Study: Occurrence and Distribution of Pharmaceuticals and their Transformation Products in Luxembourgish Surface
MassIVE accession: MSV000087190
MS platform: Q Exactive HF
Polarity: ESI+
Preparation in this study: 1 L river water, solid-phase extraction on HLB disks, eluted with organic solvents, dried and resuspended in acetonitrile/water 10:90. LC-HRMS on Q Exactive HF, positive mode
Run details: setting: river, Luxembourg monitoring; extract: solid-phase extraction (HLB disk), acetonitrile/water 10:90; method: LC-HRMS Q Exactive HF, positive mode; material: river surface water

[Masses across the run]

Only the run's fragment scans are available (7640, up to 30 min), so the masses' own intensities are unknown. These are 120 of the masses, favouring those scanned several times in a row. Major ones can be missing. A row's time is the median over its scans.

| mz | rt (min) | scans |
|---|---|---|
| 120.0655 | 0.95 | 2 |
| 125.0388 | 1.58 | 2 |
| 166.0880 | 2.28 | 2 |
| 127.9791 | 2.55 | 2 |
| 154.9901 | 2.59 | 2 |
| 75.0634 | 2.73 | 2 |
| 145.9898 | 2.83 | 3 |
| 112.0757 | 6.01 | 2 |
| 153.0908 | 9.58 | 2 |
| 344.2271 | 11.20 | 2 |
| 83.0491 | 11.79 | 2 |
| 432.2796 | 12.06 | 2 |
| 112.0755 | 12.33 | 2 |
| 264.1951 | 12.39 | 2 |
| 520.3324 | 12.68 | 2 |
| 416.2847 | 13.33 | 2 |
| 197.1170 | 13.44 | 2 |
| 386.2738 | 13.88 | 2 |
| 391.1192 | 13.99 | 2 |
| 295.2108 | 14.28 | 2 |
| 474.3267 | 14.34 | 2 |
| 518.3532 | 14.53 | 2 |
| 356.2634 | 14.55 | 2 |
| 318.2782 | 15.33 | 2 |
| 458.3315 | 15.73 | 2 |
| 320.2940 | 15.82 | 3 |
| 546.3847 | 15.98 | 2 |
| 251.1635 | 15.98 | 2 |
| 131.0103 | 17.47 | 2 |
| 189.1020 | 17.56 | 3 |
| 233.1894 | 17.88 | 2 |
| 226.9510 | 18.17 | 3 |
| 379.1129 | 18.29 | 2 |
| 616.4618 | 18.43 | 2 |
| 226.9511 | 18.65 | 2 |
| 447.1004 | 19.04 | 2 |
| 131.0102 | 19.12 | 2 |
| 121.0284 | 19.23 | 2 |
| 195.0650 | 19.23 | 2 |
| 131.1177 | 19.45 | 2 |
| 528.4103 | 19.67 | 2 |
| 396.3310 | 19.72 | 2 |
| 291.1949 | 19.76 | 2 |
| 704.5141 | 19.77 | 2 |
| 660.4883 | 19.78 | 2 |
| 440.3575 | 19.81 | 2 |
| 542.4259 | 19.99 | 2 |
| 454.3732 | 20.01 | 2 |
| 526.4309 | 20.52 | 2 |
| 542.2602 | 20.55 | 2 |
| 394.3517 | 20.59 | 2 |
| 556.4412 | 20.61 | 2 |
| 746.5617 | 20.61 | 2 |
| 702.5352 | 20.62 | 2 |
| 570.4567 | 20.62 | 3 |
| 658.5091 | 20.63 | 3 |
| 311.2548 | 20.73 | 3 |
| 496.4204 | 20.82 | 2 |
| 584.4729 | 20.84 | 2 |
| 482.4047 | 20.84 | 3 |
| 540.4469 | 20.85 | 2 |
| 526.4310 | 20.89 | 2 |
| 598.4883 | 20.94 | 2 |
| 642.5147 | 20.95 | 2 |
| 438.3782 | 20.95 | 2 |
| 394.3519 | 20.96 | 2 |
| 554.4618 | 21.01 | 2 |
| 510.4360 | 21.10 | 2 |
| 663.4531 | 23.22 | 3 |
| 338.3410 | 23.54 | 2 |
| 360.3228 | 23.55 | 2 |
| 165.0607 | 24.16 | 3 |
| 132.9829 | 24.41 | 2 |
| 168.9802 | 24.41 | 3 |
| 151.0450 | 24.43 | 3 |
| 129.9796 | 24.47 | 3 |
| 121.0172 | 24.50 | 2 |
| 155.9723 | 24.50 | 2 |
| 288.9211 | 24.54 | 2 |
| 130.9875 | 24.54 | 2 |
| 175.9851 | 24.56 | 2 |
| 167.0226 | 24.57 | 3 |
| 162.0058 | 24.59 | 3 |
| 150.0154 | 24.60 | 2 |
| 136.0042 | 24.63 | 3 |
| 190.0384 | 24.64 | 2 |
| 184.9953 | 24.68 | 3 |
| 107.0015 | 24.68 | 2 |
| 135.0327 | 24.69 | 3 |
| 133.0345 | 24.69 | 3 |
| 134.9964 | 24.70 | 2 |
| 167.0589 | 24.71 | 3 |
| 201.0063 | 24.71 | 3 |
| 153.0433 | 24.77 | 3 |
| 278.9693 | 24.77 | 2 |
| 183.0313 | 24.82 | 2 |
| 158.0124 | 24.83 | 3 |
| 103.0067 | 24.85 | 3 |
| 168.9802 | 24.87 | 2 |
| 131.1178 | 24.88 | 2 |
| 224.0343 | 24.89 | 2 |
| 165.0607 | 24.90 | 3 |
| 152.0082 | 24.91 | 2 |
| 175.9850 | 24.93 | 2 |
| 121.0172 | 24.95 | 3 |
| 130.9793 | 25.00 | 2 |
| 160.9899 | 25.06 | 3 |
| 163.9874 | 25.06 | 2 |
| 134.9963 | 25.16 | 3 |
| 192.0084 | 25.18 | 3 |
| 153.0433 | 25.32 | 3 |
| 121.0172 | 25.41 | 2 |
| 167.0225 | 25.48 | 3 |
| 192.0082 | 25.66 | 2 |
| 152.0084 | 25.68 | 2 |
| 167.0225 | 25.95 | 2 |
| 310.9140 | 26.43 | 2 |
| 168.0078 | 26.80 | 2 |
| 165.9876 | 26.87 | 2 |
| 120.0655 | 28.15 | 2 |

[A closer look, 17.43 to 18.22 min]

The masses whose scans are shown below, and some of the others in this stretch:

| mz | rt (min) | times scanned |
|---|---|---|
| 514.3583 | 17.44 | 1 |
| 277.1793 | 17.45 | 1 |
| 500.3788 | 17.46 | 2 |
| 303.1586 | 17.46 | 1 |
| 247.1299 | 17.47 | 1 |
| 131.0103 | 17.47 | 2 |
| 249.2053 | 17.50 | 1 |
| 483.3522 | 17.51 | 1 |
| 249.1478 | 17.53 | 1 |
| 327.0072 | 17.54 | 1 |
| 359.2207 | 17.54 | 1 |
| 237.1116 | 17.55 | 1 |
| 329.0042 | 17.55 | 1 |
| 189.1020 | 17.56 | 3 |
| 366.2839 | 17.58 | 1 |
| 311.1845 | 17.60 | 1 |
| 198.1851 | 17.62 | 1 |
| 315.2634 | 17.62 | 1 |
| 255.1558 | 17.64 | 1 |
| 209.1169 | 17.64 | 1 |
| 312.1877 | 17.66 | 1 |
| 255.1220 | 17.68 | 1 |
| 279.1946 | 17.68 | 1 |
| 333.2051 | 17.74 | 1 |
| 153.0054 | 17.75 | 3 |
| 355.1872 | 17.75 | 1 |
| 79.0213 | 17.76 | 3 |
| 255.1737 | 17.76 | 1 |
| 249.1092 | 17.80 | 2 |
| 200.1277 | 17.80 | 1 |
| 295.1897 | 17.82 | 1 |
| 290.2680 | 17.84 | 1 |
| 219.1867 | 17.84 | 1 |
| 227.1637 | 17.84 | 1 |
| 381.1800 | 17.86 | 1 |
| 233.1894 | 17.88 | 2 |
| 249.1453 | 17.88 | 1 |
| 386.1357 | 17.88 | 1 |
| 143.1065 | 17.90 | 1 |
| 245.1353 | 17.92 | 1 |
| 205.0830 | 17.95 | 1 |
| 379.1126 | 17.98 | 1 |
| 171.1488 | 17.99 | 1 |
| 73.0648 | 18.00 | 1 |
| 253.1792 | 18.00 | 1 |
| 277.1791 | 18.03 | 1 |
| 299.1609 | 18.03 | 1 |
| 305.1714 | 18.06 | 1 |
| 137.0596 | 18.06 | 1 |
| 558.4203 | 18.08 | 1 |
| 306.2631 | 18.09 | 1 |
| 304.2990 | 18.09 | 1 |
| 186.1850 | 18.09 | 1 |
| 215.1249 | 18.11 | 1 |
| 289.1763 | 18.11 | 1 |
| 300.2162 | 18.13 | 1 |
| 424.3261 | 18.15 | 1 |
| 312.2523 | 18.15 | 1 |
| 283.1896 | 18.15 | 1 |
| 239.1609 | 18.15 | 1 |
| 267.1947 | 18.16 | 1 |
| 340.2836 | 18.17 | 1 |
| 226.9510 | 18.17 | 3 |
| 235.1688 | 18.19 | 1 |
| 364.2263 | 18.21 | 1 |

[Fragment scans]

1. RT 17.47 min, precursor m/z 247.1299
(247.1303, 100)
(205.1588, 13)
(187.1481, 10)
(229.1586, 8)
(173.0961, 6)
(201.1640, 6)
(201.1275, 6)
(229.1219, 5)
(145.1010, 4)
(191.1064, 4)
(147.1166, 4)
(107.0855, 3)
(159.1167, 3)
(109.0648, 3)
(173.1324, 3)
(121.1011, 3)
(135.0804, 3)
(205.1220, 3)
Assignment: Ion formula probably C13H20NaO3+.
Fragment ions:
  247.1303 precursor
  205.1220 C13H17O2+
  191.1064 C12H15O2+
  173.1324 C13H17+
  173.0961 C12H13O+
  159.1167 C12H15+
  147.1166 C11H15+
  145.1010 C11H13+
  135.0804 C9H11O+
  121.1011 C9H13+
  109.0648 C7H9O+
  107.0855 C8H11+

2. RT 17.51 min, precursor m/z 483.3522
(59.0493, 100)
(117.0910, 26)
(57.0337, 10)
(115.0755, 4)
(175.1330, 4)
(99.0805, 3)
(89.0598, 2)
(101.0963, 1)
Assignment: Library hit: PPG (8); C24H50O9; [M+H]+; CC(O)COC(C)COC(C)COC(C)COC(C)COC(C)COC(C)COC(C)CO. Compound class: Organic oxygen compounds > Organooxygen compounds.
Fragment ions:
  175.1330 C9H19O3+
  117.0910 C6H13O2+
  115.0755 C6H11O2+
  101.0963 C6H13O+
  99.0805 C6H11O+
  59.0493 C3H7O+
  57.0337 C3H5O+

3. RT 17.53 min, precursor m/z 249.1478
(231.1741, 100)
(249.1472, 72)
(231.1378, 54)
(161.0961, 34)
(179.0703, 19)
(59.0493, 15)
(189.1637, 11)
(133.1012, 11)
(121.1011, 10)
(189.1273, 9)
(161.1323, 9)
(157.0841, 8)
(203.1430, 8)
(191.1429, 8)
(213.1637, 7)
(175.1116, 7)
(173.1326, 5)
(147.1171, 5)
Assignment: C15H21O3+; most likely C15H20O3 as [M+H]+. No structure assigned.
Fragment ions:
  249.1472 precursor
  231.1378 C15H19O2+ loss of H2O
  203.1430 C14H19O+ loss of CH2O2
  191.1429 C13H19O+ loss of C2H2O2
  189.1273 C13H17O+ loss of C2H4O2
  179.0703 C10H11O3+ loss of C5H10
  175.1116 C12H15O+ loss of C3H6O2
  173.1326 C13H17+ loss of C2H4O3
  161.1323 C12H17+ loss of C3H4O3
  161.0961 C11H13O+ loss of C4H8O2
  147.1171 C11H15+
  133.1012 C10H13+
  121.1011 C9H13+
  59.0493 C3H7O+

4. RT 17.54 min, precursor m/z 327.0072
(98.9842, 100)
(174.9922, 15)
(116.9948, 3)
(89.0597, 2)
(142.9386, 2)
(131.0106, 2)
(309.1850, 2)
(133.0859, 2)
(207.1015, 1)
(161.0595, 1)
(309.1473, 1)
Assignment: Composition C9H19Cl3O4P+; not identified further. Likely class: Organic phosphoric acids and derivatives. This scan alone may not settle the call.

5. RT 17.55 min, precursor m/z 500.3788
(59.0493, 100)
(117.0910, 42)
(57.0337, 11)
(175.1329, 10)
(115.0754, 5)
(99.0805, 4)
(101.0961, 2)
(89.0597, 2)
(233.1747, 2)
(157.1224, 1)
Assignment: Elutes with scan 2, and the two masses fit one molecule, C24H50O9, as [M+H]+ there and [M+NH4]+ here. [M+NH4]+ of C24H50O9, probably PPG (8), CC(O)COC(C)COC(C)COC(C)COC(C)COC(C)COC(C)COC(C)CO. Likely class: Organooxygen compounds.
Ranked candidates for C24H50O9 [M+NH4]+:
  PPG (8), CC(O)COC(C)COC(C)COC(C)COC(C)COC(C)COC(C)COC(C)CO: 0.72
  CC(O)COC(C)COC(C)COC(C)COCC(C)OCC(C)OCC(C)OCC(C)O: 0.06
  other: 0.22
Fragment ions:
  175.1329 C9H19O3+
  117.0910 C6H13O2+
  115.0754 C6H11O2+
  59.0493 C3H7O+
  57.0337 C3H5O+

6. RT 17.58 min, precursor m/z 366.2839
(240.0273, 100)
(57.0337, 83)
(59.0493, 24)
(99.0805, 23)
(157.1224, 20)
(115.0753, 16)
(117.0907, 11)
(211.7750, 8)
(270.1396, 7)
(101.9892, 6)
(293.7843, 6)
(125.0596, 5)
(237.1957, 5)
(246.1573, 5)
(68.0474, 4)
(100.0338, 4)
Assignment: C18H40NO6+; most likely C18H36O6 as [M+NH4]+. No structure assigned. This scan alone may not settle the call.
Ranked candidates for C18H36O6 [M+NH4]+:
  C=CCOCC(C)OCC(C)OCC(C)OCC(C)OCC(C)O: 0.31
  C=CCOC(C)COC(C)COC(C)COC(C)COC(C)CO: 0.14
  CC1COC(C)COC(C)COC(C)COC(C)COC(C)CO1: 0.13
  other: 0.42
Fragment ions:
  157.1224 C9H17O2+
  125.0596 C7H9O2+
  117.0907 C6H13O2+
  115.0753 C6H11O2+
  99.0805 C6H11O+
  59.0493 C3H7O+
  57.0337 C3H5O+

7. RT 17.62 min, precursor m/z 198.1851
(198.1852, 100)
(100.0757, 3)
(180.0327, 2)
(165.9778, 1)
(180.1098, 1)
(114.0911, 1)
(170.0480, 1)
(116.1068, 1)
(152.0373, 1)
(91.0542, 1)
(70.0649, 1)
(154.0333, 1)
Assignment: Composition C12H24NO+; not identified further. This scan alone may not settle the call.

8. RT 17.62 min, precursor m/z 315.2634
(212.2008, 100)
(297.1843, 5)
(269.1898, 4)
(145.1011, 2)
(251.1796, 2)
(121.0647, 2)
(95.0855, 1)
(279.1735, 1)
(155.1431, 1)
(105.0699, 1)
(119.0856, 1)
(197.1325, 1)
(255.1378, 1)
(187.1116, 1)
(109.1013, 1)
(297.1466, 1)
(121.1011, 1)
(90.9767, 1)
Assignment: [M+H]+ of C17H34N2O3; best candidate, uncertain: 2-[3-(decanoylamino)propyl-dimethylazaniumyl]acetate, CCCCCCCCCC(=O)NCCC[N+](C)(C)CC(=O)[O-]. Likely class: Carboxylic acids and derivatives.
Ranked candidates for C17H34N2O3 [M+H]+:
  2-[3-(decanoylamino)propyl-dimethylazaniumyl]acetate, CCCCCCCCCC(=O)NCCC[N+](C)(C)CC(=O)[O-]: 0.64
  other: 0.36
Fragment ions:
  212.2008 C13H26NO+

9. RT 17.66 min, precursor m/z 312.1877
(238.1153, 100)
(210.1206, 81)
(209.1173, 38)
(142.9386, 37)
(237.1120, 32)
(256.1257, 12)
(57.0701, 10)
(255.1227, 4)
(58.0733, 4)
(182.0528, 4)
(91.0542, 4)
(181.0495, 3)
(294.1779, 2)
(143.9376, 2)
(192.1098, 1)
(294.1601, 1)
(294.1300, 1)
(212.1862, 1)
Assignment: Ion formula probably C17H27O5+. The selected precursor is its M+1 isotope peak.

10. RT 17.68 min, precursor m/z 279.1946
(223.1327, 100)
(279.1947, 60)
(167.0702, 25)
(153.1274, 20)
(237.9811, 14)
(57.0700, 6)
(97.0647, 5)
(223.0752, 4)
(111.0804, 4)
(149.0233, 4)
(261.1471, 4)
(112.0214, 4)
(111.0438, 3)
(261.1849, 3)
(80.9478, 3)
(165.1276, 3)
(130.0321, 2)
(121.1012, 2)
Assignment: C17H27O3+; most likely C17H26O3 as [M+H]+. No structure assigned.
Fragment ions:
  279.1947 precursor
  223.1327 C13H19O3+ loss of C4H8
  167.0702 C9H11O3+
  153.1274 C10H17O+
  97.0647 C6H9O+
  57.0700 C4H9+

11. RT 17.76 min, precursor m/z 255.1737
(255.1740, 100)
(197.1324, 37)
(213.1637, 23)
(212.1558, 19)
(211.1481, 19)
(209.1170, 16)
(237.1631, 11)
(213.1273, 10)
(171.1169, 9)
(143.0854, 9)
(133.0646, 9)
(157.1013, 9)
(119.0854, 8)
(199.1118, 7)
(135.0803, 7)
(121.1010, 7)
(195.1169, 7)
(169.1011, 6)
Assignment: Ion formula probably C16H24NaO+. This ion alone may not settle the call.
Fragment ions:
  255.1740 precursor
  213.1637 C16H21+
  171.1169 C13H15+
  157.1013 C12H13+
  143.0854 C11H11+
  135.0803 C9H11O+
  133.0646 C9H9O+
  121.1010 C9H13+
  119.0854 C9H11+

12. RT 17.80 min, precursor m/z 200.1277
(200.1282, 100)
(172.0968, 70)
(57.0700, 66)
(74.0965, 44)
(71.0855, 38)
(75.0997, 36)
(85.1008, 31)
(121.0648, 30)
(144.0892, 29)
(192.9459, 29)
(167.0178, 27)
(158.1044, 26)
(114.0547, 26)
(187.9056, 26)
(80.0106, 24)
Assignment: C10H18NO3+; most likely C10H17NO3 as [M+H]+. No structure assigned.
Fragment ions:
  200.1282 precursor
  172.0968 C8H14NO3+ loss of C2H4
  121.0648 C8H9O+
  114.0547 C5H8NO2+ loss of C5H10O
  85.1008 C6H13+
  74.0965 C4H12N+
  71.0855 C5H11+
  57.0700 C4H9+

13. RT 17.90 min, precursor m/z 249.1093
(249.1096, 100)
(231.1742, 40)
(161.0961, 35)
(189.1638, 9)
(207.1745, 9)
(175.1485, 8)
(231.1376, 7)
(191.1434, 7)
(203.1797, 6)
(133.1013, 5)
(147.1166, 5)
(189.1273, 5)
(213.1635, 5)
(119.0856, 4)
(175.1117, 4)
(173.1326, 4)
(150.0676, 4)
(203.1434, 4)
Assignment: Ion formula probably C12H18NaO4+. This ion alone may not settle the call.

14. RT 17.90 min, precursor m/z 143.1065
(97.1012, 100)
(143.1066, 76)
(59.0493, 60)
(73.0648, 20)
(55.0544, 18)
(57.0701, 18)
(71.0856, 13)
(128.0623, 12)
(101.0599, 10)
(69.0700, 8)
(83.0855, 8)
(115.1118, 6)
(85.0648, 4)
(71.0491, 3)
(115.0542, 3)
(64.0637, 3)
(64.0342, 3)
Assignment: C8H15O2+; most likely C8H14O2 as [M+H]+. No structure assigned.
Fragment ions:
  143.1066 precursor
  115.1118 C7H15O+ loss of CO
  101.0599 C5H9O2+ loss of C3H6
  97.1012 C7H13+ loss of CH2O2
  83.0855 C6H11+ loss of C2H4O2
  73.0648 C4H9O+ loss of C4H6O
  71.0856 C5H11+ loss of C3H4O2
  69.0700 C5H9+ loss of C3H6O2
  59.0493 C3H7O+ loss of C5H8O
  57.0701 C4H9+ loss of C4H6O2
  55.0544 C4H7+ loss of C4H8O2

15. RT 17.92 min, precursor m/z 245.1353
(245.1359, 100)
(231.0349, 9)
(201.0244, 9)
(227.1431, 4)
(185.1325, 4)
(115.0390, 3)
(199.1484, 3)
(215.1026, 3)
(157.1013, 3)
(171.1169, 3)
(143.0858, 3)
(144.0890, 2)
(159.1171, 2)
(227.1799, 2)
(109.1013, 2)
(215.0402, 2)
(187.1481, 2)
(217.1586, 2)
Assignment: Small ions: 171.1169 C13H15+, 159.1171 C12H15+, 157.1013 C12H13+, 143.0858 C11H11+, 109.1013 C8H13+. No confident formula. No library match.

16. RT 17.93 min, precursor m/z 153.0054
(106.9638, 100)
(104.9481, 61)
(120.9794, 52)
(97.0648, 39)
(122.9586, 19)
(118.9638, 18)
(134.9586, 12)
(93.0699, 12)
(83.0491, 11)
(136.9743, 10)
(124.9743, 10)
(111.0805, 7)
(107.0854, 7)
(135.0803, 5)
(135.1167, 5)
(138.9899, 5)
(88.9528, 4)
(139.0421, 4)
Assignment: Reads as inorganic or metal-containing ion. This scan alone may not settle the call.

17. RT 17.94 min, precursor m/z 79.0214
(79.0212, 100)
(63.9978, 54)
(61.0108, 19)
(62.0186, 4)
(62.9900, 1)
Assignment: Best structure, with high confidence: Dimethyl sulfoxide, C[S+](C)[O-] (C2H6OS, [M+H]+).
Ranked candidates for C2H6OS [M+H]+:
  Dimethyl sulfoxide, C[S+](C)[O-]: 0.90
  other: 0.10
Fragment ions:
  79.0212 precursor
  61.0108 C2H5S+ loss of H2O

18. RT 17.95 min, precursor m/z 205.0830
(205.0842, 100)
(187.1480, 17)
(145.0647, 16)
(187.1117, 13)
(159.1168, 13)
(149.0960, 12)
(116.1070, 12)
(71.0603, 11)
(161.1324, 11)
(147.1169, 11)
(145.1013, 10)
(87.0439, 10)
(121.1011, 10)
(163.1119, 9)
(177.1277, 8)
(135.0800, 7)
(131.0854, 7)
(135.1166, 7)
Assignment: Ion formula probably C10H14NaO3+. The call may need more than this one scan.

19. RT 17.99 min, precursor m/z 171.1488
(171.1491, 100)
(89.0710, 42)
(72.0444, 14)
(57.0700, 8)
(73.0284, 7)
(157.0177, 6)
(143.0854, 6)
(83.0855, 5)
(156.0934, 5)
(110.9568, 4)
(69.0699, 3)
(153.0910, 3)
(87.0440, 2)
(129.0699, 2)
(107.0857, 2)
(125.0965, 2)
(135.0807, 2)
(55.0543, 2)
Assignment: Tentatively 3-Cyclohexyl-1,1-dimethylurea, CN(C)C(=O)NC1CCCCC1 or a related isomer (C9H18N2O, [M+H]+).
Ranked candidates for C9H18N2O [M+H]+:
  3-Cyclohexyl-1,1-dimethylurea, CN(C)C(=O)NC1CCCCC1: 0.28
  other: 0.72
Fragment ions:
  171.1491 precursor
  125.0965 C8H13O+ loss of CH6N2
  107.0857 C8H11+
  89.0710 C3H9N2O+ loss of C6H10
  83.0855 C6H11+ loss of C3H8N2O
  72.0444 C3H6NO+ loss of C6H13N
  69.0699 C5H9+
  57.0700 C4H9+
  55.0543 C4H7+

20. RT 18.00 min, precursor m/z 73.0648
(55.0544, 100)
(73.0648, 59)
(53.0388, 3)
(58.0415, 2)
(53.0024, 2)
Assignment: C4H9O+; most likely C4H8O as [M+H]+. No structure assigned. Likely class: Organooxygen compounds.
Ranked candidates for C4H8O [M+H]+:
  Butanone, CCC(C)=O: 0.47
  2-methylpropanal, CC(C)C=O: 0.11
  other: 0.42
Fragment ions:
  73.0648 precursor
  55.0544 C4H7+ loss of H2O

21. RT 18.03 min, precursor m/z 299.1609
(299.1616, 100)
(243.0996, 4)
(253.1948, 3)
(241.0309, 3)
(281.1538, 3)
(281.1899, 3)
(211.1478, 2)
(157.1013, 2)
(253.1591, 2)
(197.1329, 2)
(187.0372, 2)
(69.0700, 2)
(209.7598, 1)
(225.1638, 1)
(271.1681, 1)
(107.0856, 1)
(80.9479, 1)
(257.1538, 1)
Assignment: Losses from the precursor: C4H8 to 243.0996. Small ions: 157.1013 C12H13+, 107.0856 C8H11+, 69.0700 C5H9+. No confident formula. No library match.

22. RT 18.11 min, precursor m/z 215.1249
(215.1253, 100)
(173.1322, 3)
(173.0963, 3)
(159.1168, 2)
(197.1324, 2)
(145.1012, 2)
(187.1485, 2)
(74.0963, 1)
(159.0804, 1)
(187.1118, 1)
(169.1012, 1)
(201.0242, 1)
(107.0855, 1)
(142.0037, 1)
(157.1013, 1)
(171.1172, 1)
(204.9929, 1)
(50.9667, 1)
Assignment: Small ions: 74.0963 C4H12N+. No confident formula. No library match.

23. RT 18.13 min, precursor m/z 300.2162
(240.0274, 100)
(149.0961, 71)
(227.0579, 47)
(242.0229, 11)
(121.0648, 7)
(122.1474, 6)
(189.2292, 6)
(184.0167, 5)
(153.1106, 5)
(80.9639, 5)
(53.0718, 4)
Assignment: Composition C16H30NO4+; not identified further. This scan alone may not settle the call.

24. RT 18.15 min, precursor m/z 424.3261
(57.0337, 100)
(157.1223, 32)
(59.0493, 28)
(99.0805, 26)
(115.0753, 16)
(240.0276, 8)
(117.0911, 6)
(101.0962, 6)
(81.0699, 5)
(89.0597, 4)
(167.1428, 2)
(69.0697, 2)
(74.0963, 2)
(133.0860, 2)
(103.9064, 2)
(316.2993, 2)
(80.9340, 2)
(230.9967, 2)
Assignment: [M+NH4]+ of C21H42O7; best candidate, uncertain: C=CCOCC(C)OCC(C)OCC(C)OCC(C)OCC(C)OCC(C)O. Likely class: Organooxygen compounds.
Ranked candidates for C21H42O7 [M+NH4]+:
  C=CCOCC(C)OCC(C)OCC(C)OCC(C)OCC(C)OCC(C)O: 0.61
  C=CCOC(C)COC(C)COC(C)COC(C)COC(C)COC(C)CO (in silico): 0.03
  other: 0.36
Fragment ions:
  157.1223 C9H17O2+
  117.0911 C6H13O2+
  115.0753 C6H11O2+
  101.0962 C6H13O+
  99.0805 C6H11O+
  81.0699 C6H9+
  59.0493 C3H7O+
  57.0337 C3H5O+

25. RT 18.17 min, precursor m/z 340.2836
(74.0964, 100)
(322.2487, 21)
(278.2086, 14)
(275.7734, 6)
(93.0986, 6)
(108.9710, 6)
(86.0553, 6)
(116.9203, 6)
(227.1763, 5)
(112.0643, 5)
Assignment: Ion formula probably C20H38NO3+.
Ranked candidates for C20H37NO3 [M+H]+:
  16-(butylamino)-16-oxohexadec-11-enoic acid, CCCCNC(=O)CCCC=CCCCCCCCCCC(=O)O: 0.34
  Rociverine, CCN(CC)CC(C)OC(=O)C1CCCCC1(O)C1CCCCC1: 0.04
  other: 0.62
Fragment ions:
  322.2487 C20H34O3+•
  74.0964 C4H12N+

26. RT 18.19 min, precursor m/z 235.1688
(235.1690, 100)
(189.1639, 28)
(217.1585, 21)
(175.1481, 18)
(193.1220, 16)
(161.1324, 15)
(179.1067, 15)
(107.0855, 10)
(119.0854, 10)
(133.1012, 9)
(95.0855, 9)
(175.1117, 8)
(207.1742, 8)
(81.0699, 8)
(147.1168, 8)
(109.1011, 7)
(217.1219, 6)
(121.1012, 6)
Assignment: Composition C15H23O2+; not identified further.
Fragment ions:
  235.1690 precursor
  217.1585 C15H21O+ loss of H2O
  207.1742 C14H23O+ loss of CO
  193.1220 C12H17O2+ loss of C3H6
  189.1639 C14H21+ loss of CH2O2
  179.1067 C11H15O2+ loss of C4H8
  175.1481 C13H19+ loss of C2H4O2
  175.1117 C12H15O+ loss of C3H8O
  161.1324 C12H17+ loss of C3H6O2
  147.1168 C11H15+ loss of C4H8O2
  133.1012 C10H13+
  121.1012 C9H13+
  119.0854 C9H11+
  109.1011 C8H13+
  107.0855 C8H11+
  95.0855 C7H11+
  81.0699 C6H9+

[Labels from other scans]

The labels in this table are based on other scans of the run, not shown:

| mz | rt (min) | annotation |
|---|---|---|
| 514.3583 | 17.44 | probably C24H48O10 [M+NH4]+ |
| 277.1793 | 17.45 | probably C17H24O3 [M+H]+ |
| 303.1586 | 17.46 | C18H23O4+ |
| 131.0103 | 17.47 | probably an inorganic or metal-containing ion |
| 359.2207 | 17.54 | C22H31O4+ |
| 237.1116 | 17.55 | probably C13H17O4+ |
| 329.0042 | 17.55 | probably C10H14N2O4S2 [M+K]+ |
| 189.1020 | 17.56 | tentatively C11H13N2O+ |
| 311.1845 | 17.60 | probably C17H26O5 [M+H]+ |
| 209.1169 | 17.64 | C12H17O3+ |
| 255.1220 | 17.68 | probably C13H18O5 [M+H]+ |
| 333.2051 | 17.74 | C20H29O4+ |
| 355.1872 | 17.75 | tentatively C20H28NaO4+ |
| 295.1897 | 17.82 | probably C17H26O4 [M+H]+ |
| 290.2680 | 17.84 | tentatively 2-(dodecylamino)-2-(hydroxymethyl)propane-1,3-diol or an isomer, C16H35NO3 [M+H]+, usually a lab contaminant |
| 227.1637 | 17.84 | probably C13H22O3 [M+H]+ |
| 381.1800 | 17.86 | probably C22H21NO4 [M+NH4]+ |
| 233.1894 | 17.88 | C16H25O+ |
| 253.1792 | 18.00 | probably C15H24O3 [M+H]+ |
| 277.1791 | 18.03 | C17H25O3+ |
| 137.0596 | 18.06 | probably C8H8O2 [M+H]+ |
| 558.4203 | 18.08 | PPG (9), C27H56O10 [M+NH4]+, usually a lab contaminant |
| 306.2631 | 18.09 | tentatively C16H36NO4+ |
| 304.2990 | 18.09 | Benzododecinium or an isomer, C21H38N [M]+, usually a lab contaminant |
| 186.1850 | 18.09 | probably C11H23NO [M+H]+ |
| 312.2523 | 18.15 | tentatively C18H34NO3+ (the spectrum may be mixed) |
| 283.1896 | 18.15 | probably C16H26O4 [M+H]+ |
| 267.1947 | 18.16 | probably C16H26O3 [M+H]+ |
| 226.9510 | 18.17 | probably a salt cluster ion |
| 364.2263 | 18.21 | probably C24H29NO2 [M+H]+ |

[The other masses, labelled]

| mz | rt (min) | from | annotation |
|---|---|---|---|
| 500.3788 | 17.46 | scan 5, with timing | probably [M+NH4]+ of the molecule that gives 483.3522 (putatively PPG (8)), usually a lab contaminant |
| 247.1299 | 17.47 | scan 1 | tentatively C13H20NaO3+ |
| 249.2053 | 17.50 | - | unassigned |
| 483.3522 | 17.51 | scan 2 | putatively PPG (8), C24H50O9 [M+H]+, usually a lab contaminant |
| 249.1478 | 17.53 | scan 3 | probably C15H20O3 [M+H]+ |
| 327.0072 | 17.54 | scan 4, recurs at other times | probably C9H19Cl3O4P+ (perhaps background, or a peak's tail) |
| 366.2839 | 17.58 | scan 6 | probably C18H36O6 [M+NH4]+ |
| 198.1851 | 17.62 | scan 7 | probably C12H24NO+ |
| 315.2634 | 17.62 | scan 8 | tentatively 2-[3-(decanoylamino)propyl-dimethylazaniumyl]acetate, C17H34N2O3 [M+H]+, usually a lab contaminant |
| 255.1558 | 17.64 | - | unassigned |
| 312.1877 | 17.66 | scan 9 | perhaps an isotope peak of C17H27O5+ |
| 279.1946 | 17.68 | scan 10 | probably C17H26O3 [M+H]+ |
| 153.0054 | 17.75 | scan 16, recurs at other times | probably an inorganic or metal-containing ion (perhaps background, or a peak's tail) |
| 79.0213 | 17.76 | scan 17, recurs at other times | Dimethyl sulfoxide, C2H6OS [M+H]+, usually a lab contaminant (perhaps background, or a peak's tail) |
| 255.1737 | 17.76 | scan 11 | tentatively C16H24NaO+ |
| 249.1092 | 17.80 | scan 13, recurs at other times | tentatively C12H18NaO4+ (perhaps background, or a peak's tail) |
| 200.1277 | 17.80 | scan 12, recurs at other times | probably C10H17NO3 [M+H]+ (perhaps background, or a peak's tail) |
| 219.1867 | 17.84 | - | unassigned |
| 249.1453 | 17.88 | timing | probably [M+Na]+ of the molecule that gives 227.1637 (C13H22O3) |
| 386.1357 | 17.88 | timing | probably [M+Na]+ of the molecule that gives 381.1800 (C22H21NO4) |
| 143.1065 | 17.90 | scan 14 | probably C8H14O2 [M+H]+ |
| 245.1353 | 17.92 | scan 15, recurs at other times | unassigned (perhaps background, or a peak's tail) |
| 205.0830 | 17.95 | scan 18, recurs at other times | tentatively C10H14NaO3+ (perhaps background, or a peak's tail) |
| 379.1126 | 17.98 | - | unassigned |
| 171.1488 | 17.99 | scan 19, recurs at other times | tentatively 3-Cyclohexyl-1,1-dimethylurea or an isomer, C9H18N2O [M+H]+ (perhaps background, or a peak's tail) |
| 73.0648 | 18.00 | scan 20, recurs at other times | probably C4H8O [M+H]+ (perhaps background, or a peak's tail) |
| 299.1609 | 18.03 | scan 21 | unassigned |
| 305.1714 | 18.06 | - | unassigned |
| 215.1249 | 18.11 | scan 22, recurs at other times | unassigned (perhaps background, or a peak's tail) |
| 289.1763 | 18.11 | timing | probably [M+Na]+ of the molecule that gives 267.1947 (C16H26O3) |
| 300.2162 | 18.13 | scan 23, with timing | probably [M+NH4]+ of the molecule that gives 283.1896 (C16H26O4) |
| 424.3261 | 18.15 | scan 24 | tentatively C=CCOCC(C)OCC(C)OCC(C)OCC(C)OCC(C)OCC(C)O, C21H42O7 [M+NH4]+, usually a lab contaminant |
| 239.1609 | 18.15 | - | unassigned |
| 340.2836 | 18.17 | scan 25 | tentatively C20H38NO3+ |
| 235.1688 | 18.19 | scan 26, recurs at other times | C15H23O2+ (perhaps background, or a peak's tail) |

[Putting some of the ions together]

- At 17.51 min, 2 masses probably come from one molecule, putatively PPG (8) (C24H50O9), usually a lab contaminant: 483.3522 [M+H]+ and 500.3788 [M+NH4]+.
- At 17.84 min, 2 masses probably come from one molecule, C13H22O3: 227.1637 [M+H]+ and 249.1453 [M+Na]+.
- At 17.86 min, 2 masses probably come from one molecule, C22H21NO4: 381.1800 [M+NH4]+ and 386.1357 [M+Na]+.
- At 18.15 min, 2 masses probably come from one molecule, C16H26O4: 283.1896 [M+H]+ and 300.2162 [M+NH4]+.
- At 18.16 min, 2 masses probably come from one molecule, C16H26O3: 267.1947 [M+H]+ and 289.1763 [M+Na]+.